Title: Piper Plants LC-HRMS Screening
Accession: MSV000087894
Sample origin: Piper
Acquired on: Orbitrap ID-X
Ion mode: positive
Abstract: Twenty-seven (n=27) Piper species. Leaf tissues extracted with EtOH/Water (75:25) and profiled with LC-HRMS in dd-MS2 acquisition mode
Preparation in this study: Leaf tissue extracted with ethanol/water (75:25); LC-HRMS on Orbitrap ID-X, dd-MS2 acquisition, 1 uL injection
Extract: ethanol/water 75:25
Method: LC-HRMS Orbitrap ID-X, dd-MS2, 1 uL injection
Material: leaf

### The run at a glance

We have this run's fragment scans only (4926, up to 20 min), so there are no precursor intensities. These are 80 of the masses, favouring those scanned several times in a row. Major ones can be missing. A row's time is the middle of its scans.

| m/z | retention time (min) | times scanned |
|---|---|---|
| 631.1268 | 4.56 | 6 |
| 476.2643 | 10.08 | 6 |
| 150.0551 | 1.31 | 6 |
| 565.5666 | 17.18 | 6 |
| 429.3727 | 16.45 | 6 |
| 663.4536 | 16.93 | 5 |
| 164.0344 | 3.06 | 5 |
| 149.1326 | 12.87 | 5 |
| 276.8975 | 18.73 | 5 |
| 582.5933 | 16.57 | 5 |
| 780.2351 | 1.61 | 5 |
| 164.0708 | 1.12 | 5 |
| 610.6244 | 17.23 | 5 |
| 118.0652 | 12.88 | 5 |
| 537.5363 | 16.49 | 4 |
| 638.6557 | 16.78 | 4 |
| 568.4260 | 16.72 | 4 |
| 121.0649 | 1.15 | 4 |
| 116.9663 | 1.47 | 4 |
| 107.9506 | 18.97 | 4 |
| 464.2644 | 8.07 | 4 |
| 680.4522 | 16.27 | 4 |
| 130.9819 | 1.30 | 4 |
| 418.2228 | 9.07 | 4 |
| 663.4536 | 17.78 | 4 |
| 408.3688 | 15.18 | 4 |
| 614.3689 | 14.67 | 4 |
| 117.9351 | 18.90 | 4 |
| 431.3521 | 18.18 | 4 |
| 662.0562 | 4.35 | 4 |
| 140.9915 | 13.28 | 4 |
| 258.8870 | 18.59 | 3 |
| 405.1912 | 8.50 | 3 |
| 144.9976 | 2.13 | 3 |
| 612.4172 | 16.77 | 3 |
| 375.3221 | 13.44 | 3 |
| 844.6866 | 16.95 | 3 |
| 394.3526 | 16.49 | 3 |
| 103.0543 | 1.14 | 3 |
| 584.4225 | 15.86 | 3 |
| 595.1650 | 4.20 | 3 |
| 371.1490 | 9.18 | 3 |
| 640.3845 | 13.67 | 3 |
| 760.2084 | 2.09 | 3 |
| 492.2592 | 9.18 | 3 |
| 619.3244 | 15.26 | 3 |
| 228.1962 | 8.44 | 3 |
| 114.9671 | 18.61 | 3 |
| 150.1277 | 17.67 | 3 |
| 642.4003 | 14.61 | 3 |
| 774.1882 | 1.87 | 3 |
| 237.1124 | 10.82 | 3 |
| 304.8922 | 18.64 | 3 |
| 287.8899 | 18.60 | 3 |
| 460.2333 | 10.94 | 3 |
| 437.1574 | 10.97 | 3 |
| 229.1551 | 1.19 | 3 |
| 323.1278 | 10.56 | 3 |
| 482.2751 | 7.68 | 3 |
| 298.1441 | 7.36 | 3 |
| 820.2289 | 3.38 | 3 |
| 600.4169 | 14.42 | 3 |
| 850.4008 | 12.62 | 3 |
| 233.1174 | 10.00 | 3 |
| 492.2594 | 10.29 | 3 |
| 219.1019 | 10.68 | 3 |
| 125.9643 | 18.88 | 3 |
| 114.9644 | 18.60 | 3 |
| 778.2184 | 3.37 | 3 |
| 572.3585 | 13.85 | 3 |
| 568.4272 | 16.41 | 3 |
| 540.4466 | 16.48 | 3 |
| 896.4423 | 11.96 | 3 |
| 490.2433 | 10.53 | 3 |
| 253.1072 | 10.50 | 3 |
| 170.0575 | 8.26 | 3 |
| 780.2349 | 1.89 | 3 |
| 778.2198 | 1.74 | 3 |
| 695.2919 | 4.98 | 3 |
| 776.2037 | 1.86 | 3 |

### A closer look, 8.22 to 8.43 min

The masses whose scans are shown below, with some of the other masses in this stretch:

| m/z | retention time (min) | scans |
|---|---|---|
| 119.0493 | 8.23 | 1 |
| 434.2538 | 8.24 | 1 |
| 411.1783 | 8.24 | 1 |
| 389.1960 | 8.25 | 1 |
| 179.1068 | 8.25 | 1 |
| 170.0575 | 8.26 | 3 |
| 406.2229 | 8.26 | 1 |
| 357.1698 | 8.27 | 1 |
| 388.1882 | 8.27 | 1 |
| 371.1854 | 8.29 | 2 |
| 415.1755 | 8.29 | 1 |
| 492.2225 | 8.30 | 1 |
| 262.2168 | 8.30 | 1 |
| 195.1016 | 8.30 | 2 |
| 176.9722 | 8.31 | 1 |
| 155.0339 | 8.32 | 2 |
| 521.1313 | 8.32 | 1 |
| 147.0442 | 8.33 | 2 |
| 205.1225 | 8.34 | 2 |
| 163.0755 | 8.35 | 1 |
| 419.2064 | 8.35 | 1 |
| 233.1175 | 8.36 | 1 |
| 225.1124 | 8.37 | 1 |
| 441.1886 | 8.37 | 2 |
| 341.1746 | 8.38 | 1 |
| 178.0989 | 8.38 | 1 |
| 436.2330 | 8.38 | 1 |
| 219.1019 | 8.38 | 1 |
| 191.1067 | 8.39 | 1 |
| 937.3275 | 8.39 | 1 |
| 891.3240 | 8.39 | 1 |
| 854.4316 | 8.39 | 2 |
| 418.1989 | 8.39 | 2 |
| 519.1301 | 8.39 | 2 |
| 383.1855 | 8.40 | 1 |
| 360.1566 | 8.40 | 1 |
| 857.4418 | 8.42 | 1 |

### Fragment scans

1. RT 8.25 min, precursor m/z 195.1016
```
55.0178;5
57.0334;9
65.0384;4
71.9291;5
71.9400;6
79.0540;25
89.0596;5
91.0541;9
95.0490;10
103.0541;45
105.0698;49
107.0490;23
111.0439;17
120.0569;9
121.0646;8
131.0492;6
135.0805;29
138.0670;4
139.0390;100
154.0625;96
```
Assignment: Ion C11H15O3+, likely [M+H]+ of C11H14O3; structure open. (p = 1.00).
Fragment ions: 154.0625 C8H10O3+• | 139.0390 C7H7O3+ (C4H8 lost) | 135.0805 C9H11O+ (C2H4O2 lost) | 131.0492 C9H7O+ | 121.0646 C8H9O+ (C3H6O2 lost) | 111.0439 C6H7O2+ (C5H8O lost) | 107.0490 C7H7O+ (C4H8O2 lost) | 105.0698 C8H9+ (C3H6O3 lost) | 103.0541 C8H7+ (C3H8O3 lost) | 95.0490 C6H7O+ (C5H8O2 lost) | 91.0541 C7H7+ (C4H8O3 lost) | 79.0540 C6H7+ (C5H8O3 lost) | 65.0384 C5H5+ (C6H10O3 lost) | 57.0334 C3H5O+ (C8H10O2 lost) | 55.0178 C3H3O+ (C8H12O2 lost)
Candidates for C11H14O3 [M+H]+, with the chance of each: Methoxyeugenol, C=CCc1cc(OC)c(O)c(OC)c1 (0.25) | something else (0.75)

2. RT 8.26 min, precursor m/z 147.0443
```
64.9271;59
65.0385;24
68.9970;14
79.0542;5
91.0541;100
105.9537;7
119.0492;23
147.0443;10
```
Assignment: Ion formula C9H7O2+; adduct and structure open. (p = 1.00).
Fragment ions: 147.0443 C9H7O2+ (precursor) | 119.0492 C8H7O+ (CO lost) | 91.0541 C7H7+ (C2O2 lost) | 68.9970 C3HO2+ (C6H6 lost) | 65.0385 C5H5+ (C4H2O2 lost)

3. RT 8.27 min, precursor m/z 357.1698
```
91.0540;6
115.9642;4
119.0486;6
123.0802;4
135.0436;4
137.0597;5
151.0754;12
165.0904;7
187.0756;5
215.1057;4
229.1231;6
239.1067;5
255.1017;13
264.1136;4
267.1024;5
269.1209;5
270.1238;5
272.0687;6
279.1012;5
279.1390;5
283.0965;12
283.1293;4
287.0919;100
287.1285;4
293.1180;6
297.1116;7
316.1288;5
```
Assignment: Ion C21H25O5+, likely [M+H]+ of C21H24O5; structure open. (p = 0.89).
Fragment ions: 297.1116 C18H17O4+ (C3H8O lost) | 293.1180 C19H17O3+ | 287.1285 C17H19O4+ (C4H6O lost) | 287.0919 C16H15O5+ (C5H10 lost) | 283.0965 C17H15O4+ (C4H10O lost) | 279.1012 C18H15O3+ | 255.1017 C16H15O3+ (C5H10O2 lost) | 239.1067 C16H15O2+ (C5H10O3 lost) | 229.1231 C15H17O2+ (C6H8O3 lost) | 215.1057 C14H15O2+ (C7H10O3 lost) | 187.0756 C12H11O2+ (C9H14O3 lost) | 165.0904 C10H13O2+ (C11H12O3 lost) | 151.0754 C9H11O2+ | 137.0597 C8H9O2+ | 135.0436 C8H7O2+ | 123.0802 C8H11O+ | 119.0486 C8H7O+ | 91.0540 C7H7+

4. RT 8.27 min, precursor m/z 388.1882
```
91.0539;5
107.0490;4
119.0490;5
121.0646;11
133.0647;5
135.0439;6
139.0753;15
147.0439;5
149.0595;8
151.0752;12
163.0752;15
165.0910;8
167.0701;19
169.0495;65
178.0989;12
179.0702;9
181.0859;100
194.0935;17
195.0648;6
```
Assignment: Small ions: 169.0495 C8H9O4+, 167.0701 C9H11O3+, 165.0910 C10H13O2+, 151.0752 C9H11O2+, 139.0753 C8H11O2+, 121.0646 C8H9O+. Candidate ion formulas, none certain: C18H31NO6P+ 0.17.

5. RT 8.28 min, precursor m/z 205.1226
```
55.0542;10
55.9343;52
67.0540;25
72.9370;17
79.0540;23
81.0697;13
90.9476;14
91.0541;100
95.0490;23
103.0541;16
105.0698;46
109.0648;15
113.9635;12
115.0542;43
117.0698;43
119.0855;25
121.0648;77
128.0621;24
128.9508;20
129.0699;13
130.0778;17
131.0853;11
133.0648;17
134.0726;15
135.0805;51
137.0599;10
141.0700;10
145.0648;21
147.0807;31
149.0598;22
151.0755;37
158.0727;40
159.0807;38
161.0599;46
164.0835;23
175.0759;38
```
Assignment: Ion formula C13H17O2+; adduct and structure open. (p = 1.00).
Fragment ions: 175.0759 C11H11O2+ (C2H6 lost) | 164.0835 C10H12O2+• | 161.0599 C10H9O2+ (C3H8 lost) | 159.0807 C11H11O+ (C2H6O lost) | 158.0727 C11H10O+• | 151.0755 C9H11O2+ (C4H6 lost) | 149.0598 C9H9O2+ (C4H8 lost) | 147.0807 C10H11O+ (C3H6O lost) | 145.0648 C10H9O+ (C3H8O lost) | 141.0700 C11H9+ | 137.0599 C8H9O2+ (C5H8 lost) | 135.0805 C9H11O+ (C4H6O lost) | 134.0726 C9H10O+• | 133.0648 C9H9O+ (C4H8O lost) | 131.0853 C10H11+ (C3H6O2 lost) | 130.0778 C10H10+• | 129.0699 C10H9+ (C3H8O2 lost) | 128.0621 C10H8+• | 121.0648 C8H9O+ (C5H8O lost) | 119.0855 C9H11+ (C4H6O2 lost) | 117.0698 C9H9+ (C4H8O2 lost) | 115.0542 C9H7+ (C4H10O2 lost) | 109.0648 C7H9O+ (C6H8O lost) | 105.0698 C8H9+ (C5H8O2 lost) | 103.0541 C8H7+ (C5H10O2 lost) | 95.0490 C6H7O+ (C7H10O lost) | 91.0541 C7H7+ (C6H10O2 lost) | 81.0697 C6H9+ (C7H8O2 lost) | 79.0540 C6H7+ (C7H10O2 lost) | 67.0540 C5H7+ (C8H10O2 lost) | 55.0542 C4H7+ (C9H10O2 lost)

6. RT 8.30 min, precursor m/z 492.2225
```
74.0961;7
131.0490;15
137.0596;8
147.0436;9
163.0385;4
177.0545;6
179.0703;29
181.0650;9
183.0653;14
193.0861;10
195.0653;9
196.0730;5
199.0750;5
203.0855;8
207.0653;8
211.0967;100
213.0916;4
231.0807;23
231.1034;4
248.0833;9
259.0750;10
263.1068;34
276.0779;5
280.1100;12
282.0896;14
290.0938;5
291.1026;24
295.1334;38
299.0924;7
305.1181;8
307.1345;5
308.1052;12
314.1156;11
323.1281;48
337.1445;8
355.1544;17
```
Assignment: Small ions: 137.0596 C8H9O2+, 74.0961 C4H12N+.

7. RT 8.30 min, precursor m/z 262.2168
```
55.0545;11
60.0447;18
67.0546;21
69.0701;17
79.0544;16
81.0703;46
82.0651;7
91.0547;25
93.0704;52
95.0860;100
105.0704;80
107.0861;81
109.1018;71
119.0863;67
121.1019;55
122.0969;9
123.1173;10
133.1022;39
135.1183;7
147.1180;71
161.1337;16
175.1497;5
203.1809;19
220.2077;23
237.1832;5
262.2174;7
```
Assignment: Ion formula C17H28NO+; adduct and structure open. (p = 0.92).
Fragment ions: 262.2174 C17H28NO+ (precursor) | 123.1173 C9H15+ (C8H13NO lost) | 122.0969 C8H12N+ (C9H16O lost) | 121.1019 C9H13+ (C8H15NO lost) | 119.0863 C9H11+ (C8H17NO lost) | 109.1018 C8H13+ (C9H15NO lost) | 107.0861 C8H11+ (C9H17NO lost) | 105.0704 C8H9+ (C9H19NO lost) | 95.0860 C7H11+ (C10H17NO lost) | 93.0704 C7H9+ (C10H19NO lost) | 91.0547 C7H7+ (C10H21NO lost) | 82.0651 C5H8N+ (C12H20O lost) | 81.0703 C6H9+ (C11H19NO lost) | 79.0544 C6H7+ (C11H21NO lost) | 69.0701 C5H9+ (C12H19NO lost) | 67.0546 C5H7+ (C12H21NO lost) | 60.0447 C2H6NO+ | 55.0545 C4H7+

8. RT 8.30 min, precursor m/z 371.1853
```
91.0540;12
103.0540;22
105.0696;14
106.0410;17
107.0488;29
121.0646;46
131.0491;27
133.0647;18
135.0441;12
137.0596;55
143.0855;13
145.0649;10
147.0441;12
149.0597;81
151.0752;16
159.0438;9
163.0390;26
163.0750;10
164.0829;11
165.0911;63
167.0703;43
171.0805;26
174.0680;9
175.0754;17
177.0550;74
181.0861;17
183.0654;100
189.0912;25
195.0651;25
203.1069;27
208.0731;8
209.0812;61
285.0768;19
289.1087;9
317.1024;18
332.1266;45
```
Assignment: Tentative composition C22H27O5+. (p = 0.88).
Fragment ions: 209.0812 C11H13O4+ (C11H14O lost) | 203.1069 C13H15O2+ (C9H12O3 lost) | 195.0651 C10H11O4+ (C12H16O lost) | 189.0912 C12H13O2+ (C10H14O3 lost) | 183.0654 C9H11O4+ (C13H16O lost) | 181.0861 C10H13O3+ (C12H14O2 lost) | 177.0550 C10H9O3+ (C12H18O2 lost) | 175.0754 C11H11O2+ (C11H16O3 lost) | 171.0805 C12H11O+ | 167.0703 C9H11O3+ | 165.0911 C10H13O2+ | 164.0829 C10H12O2+• | 163.0750 C10H11O2+ | 163.0390 C9H7O3+ | 159.0438 C10H7O2+ | 151.0752 C9H11O2+ | 149.0597 C9H9O2+ | 147.0441 C9H7O2+ | 145.0649 C10H9O+ | 143.0855 C11H11+ | 137.0596 C8H9O2+ | 135.0441 C8H7O2+ | 133.0647 C9H9O+ | 131.0491 C9H7O+ | 121.0646 C8H9O+ | 107.0488 C7H7O+ | 106.0410 C7H6O+• | 105.0696 C8H9+ | 103.0540 C8H7+ | 91.0540 C7H7+

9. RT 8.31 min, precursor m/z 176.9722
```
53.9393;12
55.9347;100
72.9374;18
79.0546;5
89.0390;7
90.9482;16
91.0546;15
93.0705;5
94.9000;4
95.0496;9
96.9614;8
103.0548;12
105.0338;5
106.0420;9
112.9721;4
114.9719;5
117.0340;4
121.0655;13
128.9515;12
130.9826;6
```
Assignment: Likely inorganic or metal-containing ion. (p = 0.80)

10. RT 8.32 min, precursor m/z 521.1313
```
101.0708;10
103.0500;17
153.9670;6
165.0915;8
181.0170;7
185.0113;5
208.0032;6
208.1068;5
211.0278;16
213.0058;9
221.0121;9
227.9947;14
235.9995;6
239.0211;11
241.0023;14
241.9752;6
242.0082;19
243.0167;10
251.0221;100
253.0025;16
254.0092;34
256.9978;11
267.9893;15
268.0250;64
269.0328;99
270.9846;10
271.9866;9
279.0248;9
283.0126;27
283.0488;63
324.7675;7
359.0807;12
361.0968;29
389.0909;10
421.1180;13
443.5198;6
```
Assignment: Small ions: 103.0500 C3H7N2O2+, 101.0708 C4H9N2O+.

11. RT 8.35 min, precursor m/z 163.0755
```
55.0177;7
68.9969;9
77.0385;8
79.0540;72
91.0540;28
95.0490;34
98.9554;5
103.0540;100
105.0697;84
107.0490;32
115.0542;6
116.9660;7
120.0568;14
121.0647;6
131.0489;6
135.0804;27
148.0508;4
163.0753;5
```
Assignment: Ion formula C10H11O2+; adduct and structure open. May be an in-source fragment. (p = 1.00).
Fragment ions: 163.0753 C10H11O2+ (precursor) | 135.0804 C9H11O+ (CO lost) | 131.0489 C9H7O+ (CH4O lost) | 121.0647 C8H9O+ (C2H2O lost) | 120.0568 C8H8O+• | 115.0542 C9H7+ (CH4O2 lost) | 107.0490 C7H7O+ (C3H4O lost) | 105.0697 C8H9+ (C2H2O2 lost) | 103.0540 C8H7+ (C2H4O2 lost) | 95.0490 C6H7O+ (C4H4O lost) | 91.0540 C7H7+ (C3H4O2 lost) | 79.0540 C6H7+ (C4H4O2 lost) | 77.0385 C6H5+ (C4H6O2 lost) | 68.9969 C3HO2+ (C7H10 lost) | 55.0177 C3H3O+ (C7H8O lost)

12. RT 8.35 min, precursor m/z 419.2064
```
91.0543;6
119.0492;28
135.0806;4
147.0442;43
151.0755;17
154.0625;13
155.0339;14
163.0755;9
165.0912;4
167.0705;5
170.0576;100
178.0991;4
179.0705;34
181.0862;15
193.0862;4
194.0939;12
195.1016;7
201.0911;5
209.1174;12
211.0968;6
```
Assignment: Ion C23H31O7+, likely [M+H]+ of C23H30O7; structure open. (p = 0.81).
Fragment ions: 211.0968 C11H15O4+ | 209.1174 C12H17O3+ | 201.0911 C13H13O2+ | 195.1016 C11H15O3+ | 194.0939 C11H14O3+• | 193.0862 C11H13O3+ | 181.0862 C10H13O3+ | 179.0705 C10H11O3+ | 170.0576 C8H10O4+• | 167.0705 C9H11O3+ | 165.0912 C10H13O2+ | 163.0755 C10H11O2+ | 155.0339 C7H7O4+ | 154.0625 C8H10O3+• | 151.0755 C9H11O2+ | 147.0442 C9H7O2+ | 135.0806 C9H11O+ | 119.0492 C8H7O+ | 91.0543 C7H7+

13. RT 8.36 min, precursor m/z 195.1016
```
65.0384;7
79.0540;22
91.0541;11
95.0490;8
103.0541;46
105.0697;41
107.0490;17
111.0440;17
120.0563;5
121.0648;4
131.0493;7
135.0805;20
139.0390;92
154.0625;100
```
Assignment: Ion formula C11H15O3+; adduct and structure open. (p = 1.00).
Fragment ions: 154.0625 C8H10O3+• | 139.0390 C7H7O3+ (C4H8 lost) | 135.0805 C9H11O+ (C2H4O2 lost) | 131.0493 C9H7O+ | 121.0648 C8H9O+ (C3H6O2 lost) | 111.0440 C6H7O2+ (C5H8O lost) | 107.0490 C7H7O+ (C4H8O2 lost) | 105.0697 C8H9+ (C3H6O3 lost) | 103.0541 C8H7+ (C3H8O3 lost) | 95.0490 C6H7O+ (C5H8O2 lost) | 91.0541 C7H7+ (C4H8O3 lost) | 79.0540 C6H7+ (C5H8O3 lost) | 65.0384 C5H5+ (C6H10O3 lost)

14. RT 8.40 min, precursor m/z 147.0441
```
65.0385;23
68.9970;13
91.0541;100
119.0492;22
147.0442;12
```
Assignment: Ion formula C9H7O2+; adduct and structure open. (p = 1.00).
Fragment ions: 147.0442 C9H7O2+ (precursor) | 119.0492 C8H7O+ (CO lost) | 91.0541 C7H7+ (C2O2 lost) | 68.9970 C3HO2+ (C6H6 lost) | 65.0385 C5H5+ (C4H2O2 lost)

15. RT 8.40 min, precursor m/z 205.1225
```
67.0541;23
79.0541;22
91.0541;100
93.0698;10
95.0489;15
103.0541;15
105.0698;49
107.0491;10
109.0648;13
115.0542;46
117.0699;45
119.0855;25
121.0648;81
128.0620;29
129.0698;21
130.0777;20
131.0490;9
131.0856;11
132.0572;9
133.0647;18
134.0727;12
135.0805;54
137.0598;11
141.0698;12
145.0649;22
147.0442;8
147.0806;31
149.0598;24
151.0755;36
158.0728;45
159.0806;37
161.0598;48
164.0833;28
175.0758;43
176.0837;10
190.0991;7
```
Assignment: Ion formula C13H17O2+; adduct and structure open. (p = 1.00).
Fragment ions: 175.0758 C11H11O2+ (C2H6 lost) | 164.0833 C10H12O2+• | 161.0598 C10H9O2+ (C3H8 lost) | 159.0806 C11H11O+ (C2H6O lost) | 158.0728 C11H10O+• | 151.0755 C9H11O2+ (C4H6 lost) | 149.0598 C9H9O2+ (C4H8 lost) | 147.0806 C10H11O+ (C3H6O lost) | 147.0442 C9H7O2+ (C4H10 lost) | 145.0649 C10H9O+ (C3H8O lost) | 141.0698 C11H9+ | 137.0598 C8H9O2+ (C5H8 lost) | 135.0805 C9H11O+ (C4H6O lost) | 134.0727 C9H10O+• | 133.0647 C9H9O+ (C4H8O lost) | 131.0856 C10H11+ (C3H6O2 lost) | 131.0490 C9H7O+ (C4H10O lost) | 130.0777 C10H10+• | 129.0698 C10H9+ (C3H8O2 lost) | 128.0620 C10H8+• | 121.0648 C8H9O+ (C5H8O lost) | 119.0855 C9H11+ (C4H6O2 lost) | 117.0699 C9H9+ (C4H8O2 lost) | 115.0542 C9H7+ (C4H10O2 lost) | 109.0648 C7H9O+ (C6H8O lost) | 107.0491 C7H7O+ (C6H10O lost) | 105.0698 C8H9+ (C5H8O2 lost) | 103.0541 C8H7+ (C5H10O2 lost) | 95.0489 C6H7O+ (C7H10O lost) | 93.0698 C7H9+ (C6H8O2 lost) | 91.0541 C7H7+ (C6H10O2 lost) | 79.0541 C6H7+ (C7H10O2 lost) | 67.0541 C5H7+ (C8H10O2 lost)

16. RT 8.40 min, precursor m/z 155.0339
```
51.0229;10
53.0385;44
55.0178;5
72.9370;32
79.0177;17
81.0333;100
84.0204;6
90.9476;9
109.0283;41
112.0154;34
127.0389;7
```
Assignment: Ion formula C7H7O4+; adduct and structure open. (p = 1.00).
Fragment ions: 127.0389 C6H7O3+ (CO lost) | 112.0154 C5H4O3+• | 109.0283 C6H5O2+ (CH2O2 lost) | 81.0333 C5H5O+ (C2H2O3 lost) | 79.0177 C5H3O+ (C2H4O3 lost) | 55.0178 C3H3O+ (C4H4O3 lost) | 53.0385 C4H5+ (C3H2O4 lost) | 51.0229 C4H3+ (C3H4O4 lost)

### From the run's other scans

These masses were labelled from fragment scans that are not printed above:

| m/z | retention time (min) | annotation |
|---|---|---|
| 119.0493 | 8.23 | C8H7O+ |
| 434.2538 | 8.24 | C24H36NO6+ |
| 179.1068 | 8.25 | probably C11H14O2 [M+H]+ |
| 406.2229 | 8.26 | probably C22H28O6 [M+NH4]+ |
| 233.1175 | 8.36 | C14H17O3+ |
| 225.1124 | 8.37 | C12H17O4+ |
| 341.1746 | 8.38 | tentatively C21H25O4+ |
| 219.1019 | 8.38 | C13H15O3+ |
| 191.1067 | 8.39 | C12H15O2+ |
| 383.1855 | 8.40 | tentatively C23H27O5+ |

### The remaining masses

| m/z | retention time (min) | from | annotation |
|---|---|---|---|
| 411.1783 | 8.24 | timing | probably [M+Na]+ of the molecule that gives 406.2229 (C22H28O6) |
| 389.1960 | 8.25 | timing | probably [M+H]+ of the molecule that gives 406.2229 (C22H28O6) |
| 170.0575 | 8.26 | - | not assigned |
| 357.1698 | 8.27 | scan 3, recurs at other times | probably C21H24O5 [M+H]+ (perhaps background, or a peak's tail) |
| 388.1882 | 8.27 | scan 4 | not assigned |
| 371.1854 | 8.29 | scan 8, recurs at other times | tentatively C22H27O5+ (perhaps background, or a peak's tail) |
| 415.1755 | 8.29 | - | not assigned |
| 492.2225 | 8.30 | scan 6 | not assigned |
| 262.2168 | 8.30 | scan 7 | C17H28NO+ |
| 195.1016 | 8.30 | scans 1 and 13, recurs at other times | probably C11H14O3 [M+H]+ (perhaps background, or a peak's tail) |
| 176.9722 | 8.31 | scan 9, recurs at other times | probably an inorganic or metal-containing ion (perhaps background, or a peak's tail) |
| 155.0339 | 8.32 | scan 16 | C7H7O4+ |
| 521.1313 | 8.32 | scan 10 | not assigned |
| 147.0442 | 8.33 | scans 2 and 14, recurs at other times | C9H7O2+ (perhaps background, or a peak's tail) |
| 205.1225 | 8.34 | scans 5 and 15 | C13H17O2+ |
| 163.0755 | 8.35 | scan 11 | C10H11O2+ |
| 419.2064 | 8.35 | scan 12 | probably C23H30O7 [M+H]+ |
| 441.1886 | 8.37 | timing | probably [M+Na]+ of the molecule that gives 419.2064 (C23H30O7) |
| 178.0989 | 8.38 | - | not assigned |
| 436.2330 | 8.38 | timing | probably [M+NH4]+ of the molecule that gives 419.2064 (C23H30O7) |
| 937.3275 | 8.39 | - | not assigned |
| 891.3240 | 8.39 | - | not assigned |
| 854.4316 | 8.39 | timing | probably [2M+NH4]+ of the molecule that gives 419.2064 (C23H30O7) |
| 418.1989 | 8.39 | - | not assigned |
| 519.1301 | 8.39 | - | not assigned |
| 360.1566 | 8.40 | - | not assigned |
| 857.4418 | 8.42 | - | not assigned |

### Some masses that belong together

- At 8.26 min, 3 masses probably come from one molecule, C22H28O6: 406.2229 [M+NH4]+, 389.1960 [M+H]+ and 411.1783 [M+Na]+.
- At 8.35 min, 4 masses probably come from one molecule, C23H30O7: 419.2064 [M+H]+, 441.1886 [M+Na]+, 436.2330 [M+NH4]+ and 854.4316 [2M+NH4]+.